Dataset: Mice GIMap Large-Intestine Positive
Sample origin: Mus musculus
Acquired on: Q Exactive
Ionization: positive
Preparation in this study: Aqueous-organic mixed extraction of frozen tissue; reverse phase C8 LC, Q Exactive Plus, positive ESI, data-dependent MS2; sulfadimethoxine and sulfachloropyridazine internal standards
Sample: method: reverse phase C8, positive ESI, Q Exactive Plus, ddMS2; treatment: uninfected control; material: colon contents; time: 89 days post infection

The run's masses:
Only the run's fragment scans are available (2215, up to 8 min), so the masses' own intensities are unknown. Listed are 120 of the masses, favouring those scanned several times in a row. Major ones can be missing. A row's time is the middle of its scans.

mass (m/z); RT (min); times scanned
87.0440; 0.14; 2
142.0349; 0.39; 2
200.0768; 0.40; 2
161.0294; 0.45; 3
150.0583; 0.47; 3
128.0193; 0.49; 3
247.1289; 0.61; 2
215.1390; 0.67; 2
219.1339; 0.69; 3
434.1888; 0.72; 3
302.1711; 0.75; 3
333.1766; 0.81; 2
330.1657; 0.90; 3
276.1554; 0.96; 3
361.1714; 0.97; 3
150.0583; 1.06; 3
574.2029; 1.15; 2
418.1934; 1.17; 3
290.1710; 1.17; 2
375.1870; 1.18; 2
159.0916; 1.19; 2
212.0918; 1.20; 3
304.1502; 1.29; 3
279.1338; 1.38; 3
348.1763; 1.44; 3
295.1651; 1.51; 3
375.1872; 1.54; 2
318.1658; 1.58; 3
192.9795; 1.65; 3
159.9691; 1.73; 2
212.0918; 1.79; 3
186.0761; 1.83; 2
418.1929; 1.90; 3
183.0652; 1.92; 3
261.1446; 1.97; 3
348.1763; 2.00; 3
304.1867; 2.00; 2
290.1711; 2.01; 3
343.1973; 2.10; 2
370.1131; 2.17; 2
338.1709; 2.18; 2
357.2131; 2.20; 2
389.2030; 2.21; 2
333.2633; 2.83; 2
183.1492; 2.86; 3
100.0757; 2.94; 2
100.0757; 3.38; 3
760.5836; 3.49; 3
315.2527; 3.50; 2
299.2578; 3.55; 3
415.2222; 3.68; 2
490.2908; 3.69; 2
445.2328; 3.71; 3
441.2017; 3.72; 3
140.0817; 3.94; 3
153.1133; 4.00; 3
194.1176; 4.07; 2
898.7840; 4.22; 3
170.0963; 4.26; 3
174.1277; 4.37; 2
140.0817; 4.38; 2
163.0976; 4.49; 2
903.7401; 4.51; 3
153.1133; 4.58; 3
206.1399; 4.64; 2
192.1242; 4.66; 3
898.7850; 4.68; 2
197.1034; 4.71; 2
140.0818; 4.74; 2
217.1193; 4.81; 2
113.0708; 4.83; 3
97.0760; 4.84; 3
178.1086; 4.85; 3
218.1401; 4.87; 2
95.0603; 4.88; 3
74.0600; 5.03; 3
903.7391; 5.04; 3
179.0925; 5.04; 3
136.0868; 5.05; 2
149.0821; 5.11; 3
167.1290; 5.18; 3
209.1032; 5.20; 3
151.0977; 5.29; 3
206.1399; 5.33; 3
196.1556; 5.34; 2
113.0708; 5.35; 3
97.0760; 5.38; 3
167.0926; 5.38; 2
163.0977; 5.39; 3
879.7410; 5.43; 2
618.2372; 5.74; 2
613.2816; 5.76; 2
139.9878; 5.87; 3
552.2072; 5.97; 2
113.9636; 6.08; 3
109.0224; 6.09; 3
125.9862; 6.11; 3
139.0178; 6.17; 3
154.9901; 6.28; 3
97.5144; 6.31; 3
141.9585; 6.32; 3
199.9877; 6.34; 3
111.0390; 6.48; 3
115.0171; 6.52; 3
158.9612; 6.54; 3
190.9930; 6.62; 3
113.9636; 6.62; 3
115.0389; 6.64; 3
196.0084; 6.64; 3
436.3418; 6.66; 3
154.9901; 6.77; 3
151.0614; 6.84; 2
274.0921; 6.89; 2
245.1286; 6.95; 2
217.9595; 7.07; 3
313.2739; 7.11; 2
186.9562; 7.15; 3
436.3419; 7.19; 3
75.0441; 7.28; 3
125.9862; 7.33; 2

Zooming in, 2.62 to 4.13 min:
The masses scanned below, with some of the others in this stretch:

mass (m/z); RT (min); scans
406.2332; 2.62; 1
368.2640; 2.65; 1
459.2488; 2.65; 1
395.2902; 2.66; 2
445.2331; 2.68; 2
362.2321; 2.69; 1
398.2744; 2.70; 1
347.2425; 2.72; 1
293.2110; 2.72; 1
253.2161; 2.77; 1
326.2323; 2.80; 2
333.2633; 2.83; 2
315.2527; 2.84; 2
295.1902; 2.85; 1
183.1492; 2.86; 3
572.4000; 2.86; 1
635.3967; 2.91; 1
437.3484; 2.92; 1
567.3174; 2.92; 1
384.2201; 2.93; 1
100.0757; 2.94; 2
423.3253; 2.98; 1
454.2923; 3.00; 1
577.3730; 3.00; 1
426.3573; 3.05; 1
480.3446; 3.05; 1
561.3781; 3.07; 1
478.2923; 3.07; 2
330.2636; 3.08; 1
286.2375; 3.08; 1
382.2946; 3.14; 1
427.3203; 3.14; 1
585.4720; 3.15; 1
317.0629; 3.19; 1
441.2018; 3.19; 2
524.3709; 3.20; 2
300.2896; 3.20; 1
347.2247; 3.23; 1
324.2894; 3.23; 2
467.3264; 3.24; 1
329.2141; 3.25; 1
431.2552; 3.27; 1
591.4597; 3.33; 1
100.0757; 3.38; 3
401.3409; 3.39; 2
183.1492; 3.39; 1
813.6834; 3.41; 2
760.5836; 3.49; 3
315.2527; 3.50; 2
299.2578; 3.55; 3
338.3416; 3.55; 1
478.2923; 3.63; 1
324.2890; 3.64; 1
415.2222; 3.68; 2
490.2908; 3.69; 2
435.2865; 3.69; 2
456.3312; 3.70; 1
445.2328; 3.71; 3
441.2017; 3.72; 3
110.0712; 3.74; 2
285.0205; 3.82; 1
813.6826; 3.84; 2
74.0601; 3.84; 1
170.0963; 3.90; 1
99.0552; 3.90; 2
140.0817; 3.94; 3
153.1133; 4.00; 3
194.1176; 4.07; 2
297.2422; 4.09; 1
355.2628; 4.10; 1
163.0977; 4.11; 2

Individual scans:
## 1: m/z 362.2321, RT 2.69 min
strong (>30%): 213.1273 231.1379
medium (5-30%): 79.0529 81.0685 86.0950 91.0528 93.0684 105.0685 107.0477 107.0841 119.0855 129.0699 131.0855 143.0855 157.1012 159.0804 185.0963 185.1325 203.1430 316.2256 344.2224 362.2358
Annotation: C21H32NO4+; most likely C21H31NO4 as [M+H]+. No structure assigned.
Annotated peaks:
- m/z 362.2358 C21H32NO4+ precursor
- m/z 344.2224 C21H30NO3+ (loss of H2O)
- m/z 231.1379 C15H19O2+
- m/z 213.1273 C15H17O+
- m/z 203.1430 C14H19O+
- m/z 185.1325 C14H17+
- m/z 185.0963 C13H13O+
- m/z 159.0804 C11H11O+
- m/z 157.1012 C12H13+
- m/z 143.0855 C11H11+
- m/z 131.0855 C10H11+
- m/z 129.0699 C10H9+
- m/z 119.0855 C9H11+

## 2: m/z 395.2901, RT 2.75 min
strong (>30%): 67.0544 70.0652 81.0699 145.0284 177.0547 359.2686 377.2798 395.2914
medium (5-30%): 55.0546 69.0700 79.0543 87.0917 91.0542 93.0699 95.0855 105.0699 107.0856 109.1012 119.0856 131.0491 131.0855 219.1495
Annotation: Tentative composition C22H39N2O4+.
Annotated peaks:
- m/z 395.2914 C22H39N2O4+ precursor
- m/z 377.2798 C22H37N2O3+ (loss of H2O)
- m/z 359.2686 C22H35N2O2+ (loss of 2 H2O)
- m/z 219.1495 C13H19N2O+
- m/z 177.0547 C10H9O3+
- m/z 145.0284 C9H5O2+
- m/z 131.0855 C10H11+
- m/z 131.0491 C9H7O+
- m/z 119.0856 C9H11+
- m/z 109.1012 C8H13+
- m/z 107.0856 C8H11+
- m/z 105.0699 C8H9+
- m/z 95.0855 C7H11+
- m/z 93.0699 C7H9+
- m/z 91.0542 C7H7+
- m/z 87.0917 C4H11N2+
- m/z 81.0699 C6H9+
- m/z 79.0543 C6H7+
- m/z 70.0652 C4H8N+
- m/z 69.0700 C5H9+
- m/z 67.0544 C5H7+
- m/z 55.0546 C4H7+

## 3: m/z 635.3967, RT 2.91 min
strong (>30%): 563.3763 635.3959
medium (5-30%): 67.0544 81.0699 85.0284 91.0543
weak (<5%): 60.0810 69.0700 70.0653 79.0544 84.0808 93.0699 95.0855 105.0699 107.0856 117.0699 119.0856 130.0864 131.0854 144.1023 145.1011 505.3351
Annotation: C30H60NaO12+; most likely C30H60O12 as [M+Na]+. No structure assigned. This ion alone may not settle the call.
Annotated peaks:
- m/z 635.3959 C30H60NaO12+ precursor
- m/z 563.3763 C27H56NaO10+ (loss of C3H4O2)
- m/z 105.0699 C8H9+
- m/z 95.0855 C7H11+
- m/z 93.0699 C7H9+
- m/z 91.0543 C7H7+
- m/z 85.0284 C4H5O2+
- m/z 81.0699 C6H9+
- m/z 79.0544 C6H7+
- m/z 67.0544 C5H7+

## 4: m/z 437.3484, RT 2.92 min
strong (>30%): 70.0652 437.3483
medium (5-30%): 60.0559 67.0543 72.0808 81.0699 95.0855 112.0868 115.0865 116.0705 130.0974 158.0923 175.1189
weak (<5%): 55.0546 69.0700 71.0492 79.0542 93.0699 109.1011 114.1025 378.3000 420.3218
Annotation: C24H45N4O3+; most likely C24H44N4O3 as [M+H]+. No structure assigned. Likely class: Carboxylic acids and derivatives.
Annotated peaks:
- m/z 437.3483 C24H45N4O3+ precursor
- m/z 420.3218 C24H42N3O3+ (loss of NH3)
- m/z 378.3000 C23H40NO3+ (loss of CH5N3)
- m/z 175.1189 C6H15N4O2+
- m/z 158.0923 C6H12N3O2+
- m/z 130.0974 C5H12N3O+
- m/z 116.0705 C5H10NO2+
- m/z 115.0865 C5H11N2O+
- m/z 114.1025 C5H12N3+
- m/z 112.0868 C5H10N3+
- m/z 109.1011 C8H13+
- m/z 95.0855 C7H11+
- m/z 93.0699 C7H9+
- m/z 81.0699 C6H9+
- m/z 79.0542 C6H7+
- m/z 72.0808 C4H10N+
- m/z 71.0492 C4H7O+
- m/z 70.0652 C4H8N+
- m/z 69.0700 C5H9+
- m/z 67.0543 C5H7+
- m/z 55.0546 C4H7+

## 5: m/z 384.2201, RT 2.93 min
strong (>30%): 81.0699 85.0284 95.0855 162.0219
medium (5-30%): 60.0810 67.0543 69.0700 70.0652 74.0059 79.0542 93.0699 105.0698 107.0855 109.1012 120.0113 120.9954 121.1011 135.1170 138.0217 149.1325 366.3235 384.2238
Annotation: Ion formula C20H34NO4S+; adduct and structure open. Likely class: Prenol lipids.
Annotated peaks:
- m/z 384.2238 C20H34NO4S+ precursor
- m/z 162.0219 C5H8NO3S+
- m/z 149.1325 C11H17+
- m/z 138.0217 C3H8NO3S+
- m/z 135.1170 C10H15+
- m/z 121.1011 C9H13+
- m/z 120.9954 C3H5O3S+
- m/z 120.0113 C3H6NO2S+
- m/z 109.1012 C8H13+
- m/z 107.0855 C8H11+
- m/z 105.0698 C8H9+
- m/z 95.0855 C7H11+
- m/z 93.0699 C7H9+
- m/z 85.0284 C4H5O2+
- m/z 81.0699 C6H9+
- m/z 79.0542 C6H7+
- m/z 74.0059 C2H4NS+
- m/z 70.0652 C4H8N+
- m/z 69.0700 C5H9+
- m/z 67.0543 C5H7+
- m/z 60.0810 C3H10N+

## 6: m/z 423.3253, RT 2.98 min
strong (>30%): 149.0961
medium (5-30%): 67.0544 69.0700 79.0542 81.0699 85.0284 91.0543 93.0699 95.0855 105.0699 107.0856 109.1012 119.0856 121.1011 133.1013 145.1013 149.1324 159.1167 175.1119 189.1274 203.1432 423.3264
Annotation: Ion formula C29H43O2+; adduct and structure open. Likely class: Prenol lipids.
Annotated peaks:
- m/z 423.3264 C29H43O2+ precursor
- m/z 203.1432 C14H19O+
- m/z 189.1274 C13H17O+
- m/z 175.1119 C12H15O+
- m/z 159.1167 C12H15+
- m/z 149.1324 C11H17+
- m/z 149.0961 C10H13O+
- m/z 145.1013 C11H13+
- m/z 133.1013 C10H13+
- m/z 121.1011 C9H13+
- m/z 119.0856 C9H11+
- m/z 109.1012 C8H13+
- m/z 107.0856 C8H11+
- m/z 105.0699 C8H9+
- m/z 95.0855 C7H11+
- m/z 93.0699 C7H9+
- m/z 91.0543 C7H7+
- m/z 85.0284 C4H5O2+
- m/z 81.0699 C6H9+
- m/z 79.0542 C6H7+
- m/z 69.0700 C5H9+
- m/z 67.0544 C5H7+

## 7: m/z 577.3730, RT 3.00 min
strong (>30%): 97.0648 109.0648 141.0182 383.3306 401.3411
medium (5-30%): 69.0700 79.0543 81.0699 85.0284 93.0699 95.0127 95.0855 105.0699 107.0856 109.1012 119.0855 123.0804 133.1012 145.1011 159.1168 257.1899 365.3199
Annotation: C33H53O8+; most likely C33H52O8 as [M+H]+. No structure assigned.
Annotated peaks:
- m/z 401.3411 C27H45O2+
- m/z 383.3306 C27H43O+
- m/z 365.3199 C27H41+
- m/z 257.1899 C18H25O+
- m/z 159.1168 C12H15+
- m/z 145.1011 C11H13+
- m/z 141.0182 C6H5O4+
- m/z 133.1012 C10H13+
- m/z 123.0804 C8H11O+
- m/z 119.0855 C9H11+
- m/z 109.1012 C8H13+
- m/z 109.0648 C7H9O+
- m/z 107.0856 C8H11+
- m/z 105.0699 C8H9+
- m/z 97.0648 C6H9O+
- m/z 95.0855 C7H11+
- m/z 95.0127 C5H3O2+
- m/z 93.0699 C7H9+
- m/z 85.0284 C4H5O2+
- m/z 81.0699 C6H9+
- m/z 79.0543 C6H7+
- m/z 69.0700 C5H9+

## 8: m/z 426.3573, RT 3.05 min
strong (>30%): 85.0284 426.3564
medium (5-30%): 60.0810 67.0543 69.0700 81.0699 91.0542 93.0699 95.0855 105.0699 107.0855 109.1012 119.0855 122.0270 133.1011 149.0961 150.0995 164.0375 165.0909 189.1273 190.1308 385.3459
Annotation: Level 3: CAR 18:1 | C25H47NO4 | [M+H]+. Double-bond position and branching are not determined.
Annotated peaks:
- m/z 426.3564 C25H48NO4+ precursor
- m/z 189.1273 C13H17O+
- m/z 165.0909 C10H13O2+
- m/z 149.0961 C10H13O+
- m/z 133.1011 C10H13+
- m/z 119.0855 C9H11+
- m/z 109.1012 C8H13+
- m/z 107.0855 C8H11+
- m/z 105.0699 C8H9+
- m/z 95.0855 C7H11+
- m/z 93.0699 C7H9+
- m/z 91.0542 C7H7+
- m/z 85.0284 C4H5O2+
- m/z 81.0699 C6H9+
- m/z 69.0700 C5H9+
- m/z 67.0543 C5H7+
- m/z 60.0810 C3H10N+

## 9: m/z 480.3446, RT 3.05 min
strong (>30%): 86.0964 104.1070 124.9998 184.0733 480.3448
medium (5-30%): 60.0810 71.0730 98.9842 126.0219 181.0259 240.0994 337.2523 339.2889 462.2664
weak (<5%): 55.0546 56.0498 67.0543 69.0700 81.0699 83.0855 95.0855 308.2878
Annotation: Ion formula C24H51NO6P+; adduct and structure open. Likely class: Glycerophospholipids.
Annotated peaks:
- m/z 480.3448 C24H51NO6P+ precursor
- m/z 339.2889 C21H39O3+
- m/z 240.0994 C8H19NO5P+
- m/z 184.0733 C5H15NO4P+
- m/z 181.0259 C5H10O5P+
- m/z 124.9998 C2H6O4P+
- m/z 104.1070 C5H14NO+
- m/z 98.9842 H4O4P+
- m/z 86.0964 C5H12N+
- m/z 60.0810 C3H10N+

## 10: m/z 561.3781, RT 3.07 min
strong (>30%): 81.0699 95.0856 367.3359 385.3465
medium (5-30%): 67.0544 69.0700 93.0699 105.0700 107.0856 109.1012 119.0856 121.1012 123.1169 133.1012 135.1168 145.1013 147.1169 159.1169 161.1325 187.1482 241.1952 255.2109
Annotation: Ion formula C33H53O7+; adduct and structure open.
Annotated peaks:
- m/z 385.3465 C27H45O+
- m/z 367.3359 C27H43+
- m/z 255.2109 C19H27+
- m/z 241.1952 C18H25+
- m/z 187.1482 C14H19+
- m/z 161.1325 C12H17+
- m/z 159.1169 C12H15+
- m/z 147.1169 C11H15+
- m/z 145.1013 C11H13+
- m/z 135.1168 C10H15+
- m/z 133.1012 C10H13+
- m/z 123.1169 C9H15+
- m/z 121.1012 C9H13+
- m/z 119.0856 C9H11+
- m/z 109.1012 C8H13+
- m/z 107.0856 C8H11+
- m/z 105.0700 C8H9+
- m/z 95.0856 C7H11+
- m/z 93.0699 C7H9+
- m/z 81.0699 C6H9+
- m/z 69.0700 C5H9+
- m/z 67.0544 C5H7+
Structure candidates for C33H52O7 [M+H]+, most likely first:
- Vitamin D3 glucosiduronate, C=C1CCC(OC2OC(C(=O)O)C(O)C(O)C2O)CC1=CC=C1CCCC2(C)C1CCC2C(C)CCCC(C)C 39%
- none of these 61%

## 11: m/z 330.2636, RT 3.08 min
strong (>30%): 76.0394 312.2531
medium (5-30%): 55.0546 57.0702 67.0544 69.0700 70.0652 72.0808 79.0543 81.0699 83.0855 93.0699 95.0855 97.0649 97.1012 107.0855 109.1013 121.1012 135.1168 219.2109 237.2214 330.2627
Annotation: C18H35NO4, seen as [M+H]+. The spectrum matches 3-hydroxyhexadecanoyl glycine, CCCCCCCCCCCCCC(O)CC(=O)NCC(=O)O (MSI level 2). Chain isomers are possible. Class: Organic acids and derivatives / Carboxylic acids and derivatives.
Annotated peaks:
- m/z 330.2627 C18H36NO4+ precursor
- m/z 312.2531 C18H34NO3+ (loss of H2O)
- m/z 237.2214 C16H29O+ (loss of C2H7NO3)
- m/z 219.2109 C16H27+
- m/z 135.1168 C10H15+
- m/z 121.1012 C9H13+
- m/z 109.1013 C8H13+
- m/z 107.0855 C8H11+
- m/z 97.1012 C7H13+
- m/z 97.0649 C6H9O+
- m/z 95.0855 C7H11+
- m/z 93.0699 C7H9+
- m/z 83.0855 C6H11+
- m/z 81.0699 C6H9+
- m/z 79.0543 C6H7+
- m/z 76.0394 C2H6NO2+
- m/z 69.0700 C5H9+
- m/z 67.0544 C5H7+
- m/z 57.0702 C4H9+
- m/z 55.0546 C4H7+

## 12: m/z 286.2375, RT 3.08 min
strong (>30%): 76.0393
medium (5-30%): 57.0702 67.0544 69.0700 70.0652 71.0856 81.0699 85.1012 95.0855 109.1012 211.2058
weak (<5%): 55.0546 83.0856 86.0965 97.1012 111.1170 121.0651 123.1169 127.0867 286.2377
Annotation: [M+H]+ of Gly-C14:0 (C16H31NO3); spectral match. C(CCCC)CCCCCCCCC(=O)NCC(=O)O The spectrum does not place double bonds or branches.
Annotated peaks:
- m/z 286.2377 C16H32NO3+ precursor
- m/z 123.1169 C9H15+
- m/z 111.1170 C8H15+
- m/z 109.1012 C8H13+
- m/z 97.1012 C7H13+
- m/z 95.0855 C7H11+
- m/z 85.1012 C6H13+
- m/z 83.0856 C6H11+
- m/z 81.0699 C6H9+
- m/z 76.0393 C2H6NO2+
- m/z 71.0856 C5H11+
- m/z 69.0700 C5H9+
- m/z 67.0544 C5H7+
- m/z 57.0702 C4H9+
- m/z 55.0546 C4H7+

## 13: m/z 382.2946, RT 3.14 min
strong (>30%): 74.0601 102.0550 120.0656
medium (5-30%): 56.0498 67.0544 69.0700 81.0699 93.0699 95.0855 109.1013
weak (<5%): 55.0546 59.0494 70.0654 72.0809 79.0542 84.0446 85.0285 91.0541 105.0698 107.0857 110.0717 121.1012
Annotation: Ion formula C22H40NO4+; adduct and structure open.
Annotated peaks:
- m/z 120.0656 C4H10NO3+
- m/z 109.1013 C8H13+
- m/z 102.0550 C4H8NO2+
- m/z 95.0855 C7H11+
- m/z 93.0699 C7H9+
- m/z 81.0699 C6H9+
- m/z 79.0542 C6H7+
- m/z 74.0601 C3H8NO+
- m/z 69.0700 C5H9+
- m/z 67.0544 C5H7+
- m/z 59.0494 C3H7O+
- m/z 56.0498 C3H6N+
- m/z 55.0546 C4H7+

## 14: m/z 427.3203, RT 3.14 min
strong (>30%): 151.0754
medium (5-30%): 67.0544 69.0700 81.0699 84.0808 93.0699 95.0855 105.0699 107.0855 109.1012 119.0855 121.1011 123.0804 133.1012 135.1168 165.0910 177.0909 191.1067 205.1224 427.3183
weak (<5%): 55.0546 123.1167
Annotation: Ion formula C28H43O3+; adduct and structure open. Likely class: Prenol lipids.
Annotated peaks:
- m/z 427.3183 C28H43O3+ precursor
- m/z 205.1224 C13H17O2+
- m/z 191.1067 C12H15O2+
- m/z 177.0909 C11H13O2+
- m/z 165.0910 C10H13O2+
- m/z 151.0754 C9H11O2+
- m/z 135.1168 C10H15+
- m/z 133.1012 C10H13+
- m/z 123.1167 C9H15+
- m/z 123.0804 C8H11O+
- m/z 121.1011 C9H13+
- m/z 119.0855 C9H11+
- m/z 109.1012 C8H13+
- m/z 107.0855 C8H11+
- m/z 105.0699 C8H9+
- m/z 95.0855 C7H11+
- m/z 93.0699 C7H9+
- m/z 81.0699 C6H9+
- m/z 69.0700 C5H9+
- m/z 67.0544 C5H7+
- m/z 55.0546 C4H7+
Structure candidates for C28H42O3 [M+H]+, most likely first:
- 13'-Hydroxy-gamma-tocotrienol, CC(=CCCC(C)=CCCC(C)=CCCC1(C)CCc2cc(O)c(C)c(C)c2O1)CO 19%
- none of these 81%

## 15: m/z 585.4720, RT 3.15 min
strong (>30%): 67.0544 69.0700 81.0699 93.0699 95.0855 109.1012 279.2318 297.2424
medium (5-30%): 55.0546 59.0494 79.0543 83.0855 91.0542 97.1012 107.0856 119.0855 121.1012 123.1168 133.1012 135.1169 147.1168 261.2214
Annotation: Ion C34H65O7+; neutral C34H64O7, RDBE 3; structure open.
Annotated peaks:
- m/z 297.2424 C18H33O3+
- m/z 279.2318 C18H31O2+
- m/z 261.2214 C18H29O+
- m/z 147.1168 C11H15+
- m/z 135.1169 C10H15+
- m/z 133.1012 C10H13+
- m/z 123.1168 C9H15+
- m/z 121.1012 C9H13+
- m/z 119.0855 C9H11+
- m/z 109.1012 C8H13+
- m/z 107.0856 C8H11+
- m/z 97.1012 C7H13+
- m/z 95.0855 C7H11+
- m/z 93.0699 C7H9+
- m/z 91.0542 C7H7+
- m/z 83.0855 C6H11+
- m/z 81.0699 C6H9+
- m/z 79.0543 C6H7+
- m/z 69.0700 C5H9+
- m/z 67.0544 C5H7+
- m/z 59.0494 C3H7O+
- m/z 55.0546 C4H7+

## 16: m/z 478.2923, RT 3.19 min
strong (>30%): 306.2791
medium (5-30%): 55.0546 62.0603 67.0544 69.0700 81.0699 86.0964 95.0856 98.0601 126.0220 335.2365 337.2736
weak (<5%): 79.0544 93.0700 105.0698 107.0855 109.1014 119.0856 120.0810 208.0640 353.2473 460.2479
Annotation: [M+H]+ of C23H44NO7P; probably GP-NAE 18:2, CCCCCC=CCC=CCCCCCCCC(=O)NCCOP(=O)(O)OCC(O)CO or a near isomer. Likely class: Glycerophospholipids.
Annotated peaks:
- m/z 337.2736 C21H37O3+
- m/z 306.2791 C20H36NO+
- m/z 98.0601 C5H8NO+
- m/z 95.0856 C7H11+
- m/z 86.0964 C5H12N+
- m/z 81.0699 C6H9+
- m/z 69.0700 C5H9+
- m/z 67.0544 C5H7+
- m/z 62.0603 C2H8NO+
- m/z 55.0546 C4H7+

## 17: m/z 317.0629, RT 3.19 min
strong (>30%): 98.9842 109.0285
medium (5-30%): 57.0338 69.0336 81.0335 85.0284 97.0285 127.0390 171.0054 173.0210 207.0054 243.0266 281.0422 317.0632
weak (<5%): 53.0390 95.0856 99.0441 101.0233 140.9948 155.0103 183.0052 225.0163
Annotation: Ion formula C9H18O10P+; adduct and structure open.
Annotated peaks:
- m/z 317.0632 C9H18O10P+ precursor
- m/z 281.0422 C9H14O8P+ (loss of 2 H2O)
- m/z 243.0266 C6H12O8P+ (loss of C3H6O2)
- m/z 207.0054 C6H8O6P+
- m/z 173.0210 C3H10O6P+
- m/z 171.0054 C3H8O6P+
- m/z 155.0103 C3H8O5P+
- m/z 127.0390 C6H7O3+
- m/z 109.0285 C6H5O2+
- m/z 98.9842 H4O4P+
- m/z 97.0285 C5H5O2+
- m/z 85.0284 C4H5O2+
- m/z 81.0335 C5H5O+
- m/z 69.0336 C4H5O+
- m/z 57.0338 C3H5O+

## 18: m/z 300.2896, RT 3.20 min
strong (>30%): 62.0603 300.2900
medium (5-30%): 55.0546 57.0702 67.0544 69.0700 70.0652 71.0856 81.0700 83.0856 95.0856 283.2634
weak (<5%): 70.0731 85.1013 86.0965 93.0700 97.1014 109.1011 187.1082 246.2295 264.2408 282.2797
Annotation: NAE 16:0, C18H37NO2, [M+H]+; N-acylethanolamine by its class-specific fragments.
Annotated peaks:
- m/z 300.2900 C18H38NO2+ precursor
- m/z 283.2634 C18H35O2+ (loss of NH3)
- m/z 109.1011 C8H13+
- m/z 97.1014 C7H13+
- m/z 95.0856 C7H11+
- m/z 85.1013 C6H13+
- m/z 83.0856 C6H11+
- m/z 81.0700 C6H9+
- m/z 71.0856 C5H11+
- m/z 70.0652 C4H8N+
- m/z 69.0700 C5H9+
- m/z 67.0544 C5H7+
- m/z 62.0603 C2H8NO+
- m/z 57.0702 C4H9+
- m/z 55.0546 C4H7+

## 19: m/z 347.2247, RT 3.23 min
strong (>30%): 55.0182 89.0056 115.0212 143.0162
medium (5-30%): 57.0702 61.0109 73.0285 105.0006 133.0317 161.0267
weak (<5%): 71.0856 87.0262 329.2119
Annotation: [M+H]+ of C18H34O4S; a weak lead is 3-(3-dodecoxy-3-oxopropyl)sulfanylpropanoic acid, CCCCCCCCCCCCOC(=O)CCSCCC(=O)O or something close to it.
Annotated peaks:
- m/z 161.0267 C6H9O3S+
- m/z 143.0162 C6H7O2S+
- m/z 133.0317 C5H9O2S+
- m/z 115.0212 C5H7OS+
- m/z 105.0006 C3H5O2S+
- m/z 89.0056 C3H5OS+
- m/z 73.0285 C3H5O2+
- m/z 61.0109 C2H5S+
- m/z 57.0702 C4H9+
- m/z 55.0182 C3H3O+

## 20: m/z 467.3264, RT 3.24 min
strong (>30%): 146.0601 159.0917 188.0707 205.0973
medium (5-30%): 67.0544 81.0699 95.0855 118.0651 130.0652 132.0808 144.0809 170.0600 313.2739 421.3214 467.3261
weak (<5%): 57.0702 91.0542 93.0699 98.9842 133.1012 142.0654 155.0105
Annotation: C29H43N2O3+; most likely C29H42N2O3 as [M+H]+. No structure assigned.
Annotated peaks:
- m/z 467.3261 C29H43N2O3+ precursor
- m/z 421.3214 C28H41N2O+ (loss of CH2O2)
- m/z 313.2739 C19H37O3+
- m/z 205.0973 C11H13N2O2+
- m/z 188.0707 C11H10NO2+
- m/z 170.0600 C11H8NO+
- m/z 159.0917 C10H11N2+
- m/z 146.0601 C9H8NO+
- m/z 144.0809 C10H10N+
- m/z 133.1012 C10H13+
- m/z 132.0808 C9H10N+
- m/z 130.0652 C9H8N+
- m/z 118.0651 C8H8N+
- m/z 95.0855 C7H11+
- m/z 81.0699 C6H9+
- m/z 67.0544 C5H7+

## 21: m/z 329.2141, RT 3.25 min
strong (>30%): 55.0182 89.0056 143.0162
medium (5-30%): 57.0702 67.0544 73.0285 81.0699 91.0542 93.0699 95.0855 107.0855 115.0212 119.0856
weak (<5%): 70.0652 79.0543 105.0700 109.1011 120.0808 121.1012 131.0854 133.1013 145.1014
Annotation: Appears at about the same time as scan 19, and together they fit one molecule, C18H34O4S, as [M+H]+ there and [M+H-H2O]+ here. The ion is then C18H33O3S+.
Annotated peaks:
- m/z 145.1014 C11H13+
- m/z 143.0162 C6H7O2S+
- m/z 133.1013 C10H13+
- m/z 131.0854 C10H11+
- m/z 121.1012 C9H13+
- m/z 119.0856 C9H11+
- m/z 115.0212 C5H7OS+
- m/z 109.1011 C8H13+
- m/z 107.0855 C8H11+
- m/z 105.0700 C8H9+
- m/z 95.0855 C7H11+
- m/z 93.0699 C7H9+
- m/z 91.0542 C7H7+
- m/z 89.0056 C3H5OS+
- m/z 81.0699 C6H9+
- m/z 79.0543 C6H7+
- m/z 73.0285 C3H5O2+
- m/z 67.0544 C5H7+
- m/z 57.0702 C4H9+
- m/z 55.0182 C3H3O+

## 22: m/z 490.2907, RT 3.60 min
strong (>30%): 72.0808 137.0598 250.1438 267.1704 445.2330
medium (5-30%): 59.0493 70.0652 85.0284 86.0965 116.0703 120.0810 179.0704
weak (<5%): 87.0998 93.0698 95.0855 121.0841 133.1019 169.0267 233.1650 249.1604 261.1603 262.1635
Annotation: Tentative composition C26H40N3O6+. This spectrum alone may not be enough to confirm it.
Annotated peaks:
- m/z 445.2330 C24H33N2O6+ (loss of C2H7N)
- m/z 267.1704 C14H23N2O3+
- m/z 250.1438 C14H20NO3+
- m/z 179.0704 C10H11O3+
- m/z 137.0598 C8H9O2+
- m/z 120.0810 C8H10N+
- m/z 116.0703 C5H10NO2+
- m/z 86.0965 C5H12N+
- m/z 85.0284 C4H5O2+
- m/z 72.0808 C4H10N+
- m/z 70.0652 C4H8N+
- m/z 59.0493 C3H7O+

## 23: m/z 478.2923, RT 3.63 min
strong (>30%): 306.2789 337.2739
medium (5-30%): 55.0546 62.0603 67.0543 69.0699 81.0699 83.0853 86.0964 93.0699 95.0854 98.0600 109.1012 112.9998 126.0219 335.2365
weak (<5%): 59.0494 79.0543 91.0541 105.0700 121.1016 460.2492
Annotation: lysophosphatidylethanolamine; LPE 18:2; C23H44NO7P; [M+H]+. Double-bond position and branching are not determined.
Annotated peaks:
- m/z 337.2739 C21H37O3+
- m/z 306.2789 C20H36NO+
- m/z 112.9998 CH6O4P+
- m/z 109.1012 C8H13+
- m/z 98.0600 C5H8NO+
- m/z 95.0854 C7H11+
- m/z 93.0699 C7H9+
- m/z 83.0853 C6H11+
- m/z 81.0699 C6H9+
- m/z 69.0699 C5H9+
- m/z 67.0543 C5H7+
- m/z 62.0603 C2H8NO+
- m/z 55.0546 C4H7+

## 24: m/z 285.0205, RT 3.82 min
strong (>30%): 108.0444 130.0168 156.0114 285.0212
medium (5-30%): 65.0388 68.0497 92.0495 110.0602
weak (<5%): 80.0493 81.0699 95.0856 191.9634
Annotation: Neutral formula C10H9ClN4O2S ([M+H]+); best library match Sulfachloropyridazine, SMILES Nc1ccc(S(=O)(=O)Nc2ccc(Cl)nn2)cc1. A positional isomer or stereoisomer could give the same spectrum. (Benzenoids / Benzene and substituted derivatives).
Annotated peaks:
- m/z 285.0212 C10H10ClN4O2S+ precursor
- m/z 156.0114 C6H6NO2S+ (*S(=O)(=O)c1ccc(N)cc1)
- m/z 130.0168 C4H5ClN3+ (*Nc1ccc(Cl)nn1)
- m/z 110.0602 C6H8NO+
- m/z 108.0444 C6H6NO+
- m/z 92.0495 C6H6N+ (*c1ccc(N)cc1)
- m/z 80.0493 C5H6N+
- m/z 68.0497 C4H6N+
- m/z 65.0388 C5H5+

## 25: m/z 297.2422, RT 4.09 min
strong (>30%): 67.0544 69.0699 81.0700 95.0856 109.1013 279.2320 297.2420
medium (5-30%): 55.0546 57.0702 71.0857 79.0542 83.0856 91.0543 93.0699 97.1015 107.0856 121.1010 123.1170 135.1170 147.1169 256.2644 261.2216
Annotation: Tentatively the lipid FA 18:1;O2 (C18H34O4, [M+H-H2O]+).
Annotated peaks:
- m/z 297.2420 C18H33O3+ precursor
- m/z 279.2320 C18H31O2+ (loss of H2O)
- m/z 261.2216 C18H29O+ (loss of 2 H2O)
- m/z 147.1169 C11H15+
- m/z 135.1170 C10H15+
- m/z 123.1170 C9H15+
- m/z 121.1010 C9H13+
- m/z 109.1013 C8H13+
- m/z 107.0856 C8H11+
- m/z 97.1015 C7H13+
- m/z 95.0856 C7H11+
- m/z 93.0699 C7H9+
- m/z 91.0543 C7H7+
- m/z 83.0856 C6H11+
- m/z 81.0700 C6H9+
- m/z 79.0542 C6H7+
- m/z 71.0857 C5H11+
- m/z 69.0699 C5H9+
- m/z 67.0544 C5H7+
- m/z 57.0702 C4H9+
- m/z 55.0546 C4H7+

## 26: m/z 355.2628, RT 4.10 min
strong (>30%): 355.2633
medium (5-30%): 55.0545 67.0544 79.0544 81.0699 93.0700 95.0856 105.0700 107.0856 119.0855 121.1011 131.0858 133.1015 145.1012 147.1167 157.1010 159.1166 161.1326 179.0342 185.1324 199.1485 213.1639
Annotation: Ion formula C24H35O2+; adduct and structure open. Likely class: Steroids and steroid derivatives.
Annotated peaks:
- m/z 355.2633 C24H35O2+ precursor
- m/z 213.1639 C16H21+
- m/z 199.1485 C15H19+
- m/z 185.1324 C14H17+
- m/z 161.1326 C12H17+
- m/z 159.1166 C12H15+
- m/z 157.1010 C12H13+
- m/z 147.1167 C11H15+
- m/z 145.1012 C11H13+
- m/z 133.1015 C10H13+
- m/z 131.0858 C10H11+
- m/z 121.1011 C9H13+
- m/z 119.0855 C9H11+
- m/z 107.0856 C8H11+
- m/z 105.0700 C8H9+
- m/z 95.0856 C7H11+
- m/z 93.0700 C7H9+
- m/z 81.0699 C6H9+
- m/z 79.0544 C6H7+
- m/z 67.0544 C5H7+
- m/z 55.0545 C4H7+
Structure candidates for C24H38O4 [M+H-2H2O]+, most likely first:
- Apocholic acid, CC(CCC(=O)O)C1CCC2=C3CCC4CC(O)CCC4(C)C3CC(O)C21C 24%
- CC(CCC(=O)O)C1CCC2C3C(O)CC4CCC=CC4(C)C3CC(O)C12C 11%
- none of these 65%

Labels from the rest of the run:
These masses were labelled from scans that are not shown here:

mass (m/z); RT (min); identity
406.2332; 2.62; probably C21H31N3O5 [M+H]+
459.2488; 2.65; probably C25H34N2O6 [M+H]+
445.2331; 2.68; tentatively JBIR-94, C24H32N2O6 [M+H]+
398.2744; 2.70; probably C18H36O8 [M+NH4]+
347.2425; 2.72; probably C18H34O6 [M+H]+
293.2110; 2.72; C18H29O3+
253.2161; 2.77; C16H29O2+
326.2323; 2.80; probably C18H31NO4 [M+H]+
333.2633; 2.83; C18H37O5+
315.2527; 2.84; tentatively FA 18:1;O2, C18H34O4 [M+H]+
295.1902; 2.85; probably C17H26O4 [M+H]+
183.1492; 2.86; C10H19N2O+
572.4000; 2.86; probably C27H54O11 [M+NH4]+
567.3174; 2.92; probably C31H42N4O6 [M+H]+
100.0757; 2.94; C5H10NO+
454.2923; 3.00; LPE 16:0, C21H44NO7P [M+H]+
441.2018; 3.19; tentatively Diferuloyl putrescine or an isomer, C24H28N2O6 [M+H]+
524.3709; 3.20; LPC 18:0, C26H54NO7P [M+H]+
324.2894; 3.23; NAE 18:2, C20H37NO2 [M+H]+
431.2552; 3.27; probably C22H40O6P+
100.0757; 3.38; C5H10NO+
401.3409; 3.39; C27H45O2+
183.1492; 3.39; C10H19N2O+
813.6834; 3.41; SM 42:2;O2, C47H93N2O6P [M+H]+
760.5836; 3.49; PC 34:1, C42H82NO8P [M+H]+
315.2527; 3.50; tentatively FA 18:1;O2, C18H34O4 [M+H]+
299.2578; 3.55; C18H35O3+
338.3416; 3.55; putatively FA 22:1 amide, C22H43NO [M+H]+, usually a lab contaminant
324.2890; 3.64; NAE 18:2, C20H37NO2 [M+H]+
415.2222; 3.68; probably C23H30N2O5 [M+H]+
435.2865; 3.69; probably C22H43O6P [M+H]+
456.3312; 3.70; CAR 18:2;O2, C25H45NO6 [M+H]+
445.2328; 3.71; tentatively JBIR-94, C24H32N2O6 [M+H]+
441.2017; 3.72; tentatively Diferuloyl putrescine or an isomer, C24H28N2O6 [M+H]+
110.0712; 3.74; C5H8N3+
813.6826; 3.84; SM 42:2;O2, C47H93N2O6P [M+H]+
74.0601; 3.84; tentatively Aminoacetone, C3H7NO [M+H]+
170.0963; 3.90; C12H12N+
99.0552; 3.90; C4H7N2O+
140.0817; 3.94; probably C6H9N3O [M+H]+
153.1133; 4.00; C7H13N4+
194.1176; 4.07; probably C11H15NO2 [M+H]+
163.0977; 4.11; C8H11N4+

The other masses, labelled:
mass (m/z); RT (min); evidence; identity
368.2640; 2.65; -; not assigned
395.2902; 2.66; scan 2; tentatively C22H39N2O4+
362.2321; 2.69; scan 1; probably C21H31NO4 [M+H]+
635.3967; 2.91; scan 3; probably C30H60O12 [M+Na]+
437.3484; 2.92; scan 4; probably C24H44N4O3 [M+H]+
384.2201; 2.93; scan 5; C20H34NO4S+
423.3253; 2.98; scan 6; C29H43O2+
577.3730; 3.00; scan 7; probably C33H52O8 [M+H]+
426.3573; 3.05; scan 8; CAR 18:1, C25H47NO4 [M+H]+
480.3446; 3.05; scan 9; C24H51NO6P+
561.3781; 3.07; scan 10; C33H53O7+
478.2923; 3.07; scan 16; likely GP-NAE 18:2 or an isomer, C23H44NO7P [M+H]+
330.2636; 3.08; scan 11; putatively 3-hydroxyhexadecanoyl glycine or an isomer, C18H35NO4 [M+H]+
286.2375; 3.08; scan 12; putatively Gly-C14:0 or an isomer, C16H31NO3 [M+H]+
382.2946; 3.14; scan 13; C22H40NO4+
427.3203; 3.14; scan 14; C28H43O3+
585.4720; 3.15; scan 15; C34H65O7+
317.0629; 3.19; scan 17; C9H18O10P+
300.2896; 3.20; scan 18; NAE 16:0, C18H37NO2 [M+H]+
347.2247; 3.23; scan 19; tentatively 3-(3-dodecoxy-3-oxopropyl)sulfanylpropanoic acid or an isomer, C18H34O4S [M+H]+, usually a lab contaminant
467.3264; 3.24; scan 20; probably C29H42N2O3 [M+H]+
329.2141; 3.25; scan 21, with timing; probably [M+H-H2O]+ of the molecule that gives 347.2247 (C18H34O4S), usually a lab contaminant
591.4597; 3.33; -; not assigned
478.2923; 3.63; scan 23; LPE 18:2, C23H44NO7P [M+H]+
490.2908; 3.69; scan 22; tentatively C26H40N3O6+
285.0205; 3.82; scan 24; putatively Sulfachloropyridazine, C10H9ClN4O2S [M+H]+, often an added standard
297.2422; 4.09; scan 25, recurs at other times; tentatively FA 18:1;O2, C18H34O4 [M+H-H2O]+ (perhaps background, or a peak's tail)
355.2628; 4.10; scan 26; C24H35O2+

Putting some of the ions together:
- At 3.23 min, 2 masses probably come from one molecule, tentatively 3-(3-dodecoxy-3-oxopropyl)sulfanylpropanoic acid or an isomer (C18H34O4S), usually a lab contaminant: 347.2247 [M+H]+ and 329.2141 [M+H-H2O]+.